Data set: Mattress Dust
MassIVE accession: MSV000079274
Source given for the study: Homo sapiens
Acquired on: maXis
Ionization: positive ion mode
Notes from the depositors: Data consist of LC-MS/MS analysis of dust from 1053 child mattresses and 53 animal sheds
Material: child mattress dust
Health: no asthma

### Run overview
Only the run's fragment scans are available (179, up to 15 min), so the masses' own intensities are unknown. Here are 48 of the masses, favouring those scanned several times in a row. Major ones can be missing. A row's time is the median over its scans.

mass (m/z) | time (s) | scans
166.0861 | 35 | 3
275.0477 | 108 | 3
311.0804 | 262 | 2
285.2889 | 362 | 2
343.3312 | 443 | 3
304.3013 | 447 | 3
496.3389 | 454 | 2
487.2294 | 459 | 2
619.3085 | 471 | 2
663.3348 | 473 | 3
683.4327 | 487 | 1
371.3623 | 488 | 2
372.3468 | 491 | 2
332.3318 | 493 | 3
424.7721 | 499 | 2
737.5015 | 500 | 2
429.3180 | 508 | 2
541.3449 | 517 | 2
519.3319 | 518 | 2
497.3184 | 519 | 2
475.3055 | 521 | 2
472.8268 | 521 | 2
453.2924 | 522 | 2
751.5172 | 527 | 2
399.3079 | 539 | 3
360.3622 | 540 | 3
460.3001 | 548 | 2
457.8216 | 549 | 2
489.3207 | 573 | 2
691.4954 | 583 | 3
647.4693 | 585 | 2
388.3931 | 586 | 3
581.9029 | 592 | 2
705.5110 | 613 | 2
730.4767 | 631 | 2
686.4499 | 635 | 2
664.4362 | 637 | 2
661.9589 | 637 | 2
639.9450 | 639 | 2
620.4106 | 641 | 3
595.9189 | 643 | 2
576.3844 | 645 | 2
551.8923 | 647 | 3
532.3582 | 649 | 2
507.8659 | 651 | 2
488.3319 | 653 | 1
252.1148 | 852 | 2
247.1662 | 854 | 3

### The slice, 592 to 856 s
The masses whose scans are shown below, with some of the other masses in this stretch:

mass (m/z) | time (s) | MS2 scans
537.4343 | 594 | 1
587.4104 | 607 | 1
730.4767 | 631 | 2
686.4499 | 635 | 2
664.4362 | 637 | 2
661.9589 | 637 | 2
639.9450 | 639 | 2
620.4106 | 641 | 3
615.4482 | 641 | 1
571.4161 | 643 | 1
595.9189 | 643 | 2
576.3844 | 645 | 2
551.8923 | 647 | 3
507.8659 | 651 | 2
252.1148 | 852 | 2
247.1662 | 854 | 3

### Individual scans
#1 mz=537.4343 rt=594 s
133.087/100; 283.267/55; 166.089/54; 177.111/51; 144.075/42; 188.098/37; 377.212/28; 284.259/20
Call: Tentative composition C29H61O8+. This scan alone may not settle the call. Much of the strong signal is not assigned to this ion.

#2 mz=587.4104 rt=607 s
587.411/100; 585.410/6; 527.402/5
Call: Ion formula C30H60NaO9+; adduct and structure open. This ion alone may not settle the call.

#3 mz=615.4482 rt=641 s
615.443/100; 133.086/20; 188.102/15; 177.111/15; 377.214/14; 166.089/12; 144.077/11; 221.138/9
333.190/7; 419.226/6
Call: Ion C32H64NaO9+, likely [M+Na]+ of C32H64O9; structure open. This ion alone may not settle the call. Estimated probability 0.72.
Peak assignments: 419.226 C18H36NaO9+ | 615.443 C32H64NaO9+ precursor

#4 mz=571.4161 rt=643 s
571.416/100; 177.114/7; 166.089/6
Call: Ion formula C30H60NaO8+; adduct and structure open. This ion alone may not settle the call.

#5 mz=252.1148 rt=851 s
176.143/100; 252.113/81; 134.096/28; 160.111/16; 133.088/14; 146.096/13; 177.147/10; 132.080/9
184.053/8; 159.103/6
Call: Tentative formulas, best first: C14H19ClNO+ 0.35. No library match.

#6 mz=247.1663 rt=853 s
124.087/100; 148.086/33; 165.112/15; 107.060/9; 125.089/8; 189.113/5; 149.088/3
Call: Tentative composition C12H19N6+. Estimated probability 0.74.
Peak assignments: 107.060 C6H7N2+ | 124.087 C6H10N3+ | 148.086 C8H10N3+ (C4H9N3 lost) | 165.112 C8H13N4+ (C4H6N2 lost) | 189.113 C10H13N4+ (C2H6N2 lost)

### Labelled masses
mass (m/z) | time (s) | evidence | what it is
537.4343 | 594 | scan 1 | tentatively C29H61O8+ (the spectrum may be mixed)
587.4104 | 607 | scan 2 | probably C30H60NaO9+
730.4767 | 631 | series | likely an ethoxylated polymer, one of a series with steps of C2H4O
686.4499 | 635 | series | likely an ethoxylated polymer, one of a series with steps of C2H4O
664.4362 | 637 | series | likely an ethoxylated polymer, one of a series with steps of C2H4O
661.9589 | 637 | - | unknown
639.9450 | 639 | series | likely an ethoxylated polymer, one of a series with steps of C2H4O
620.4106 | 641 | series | likely an ethoxylated polymer, one of a series with steps of C2H4O
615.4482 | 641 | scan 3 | probably C32H64O9 [M+Na]+
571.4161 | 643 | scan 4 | probably C30H60NaO8+
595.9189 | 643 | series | likely an ethoxylated polymer, one of a series with steps of C2H4O
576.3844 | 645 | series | likely an ethoxylated polymer, one of a series with steps of C2H4O
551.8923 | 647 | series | likely an ethoxylated polymer, one of a series with steps of C2H4O
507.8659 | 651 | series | likely an ethoxylated polymer, one of a series with steps of C2H4O
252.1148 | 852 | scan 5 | unknown
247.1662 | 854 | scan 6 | tentatively C12H19N6+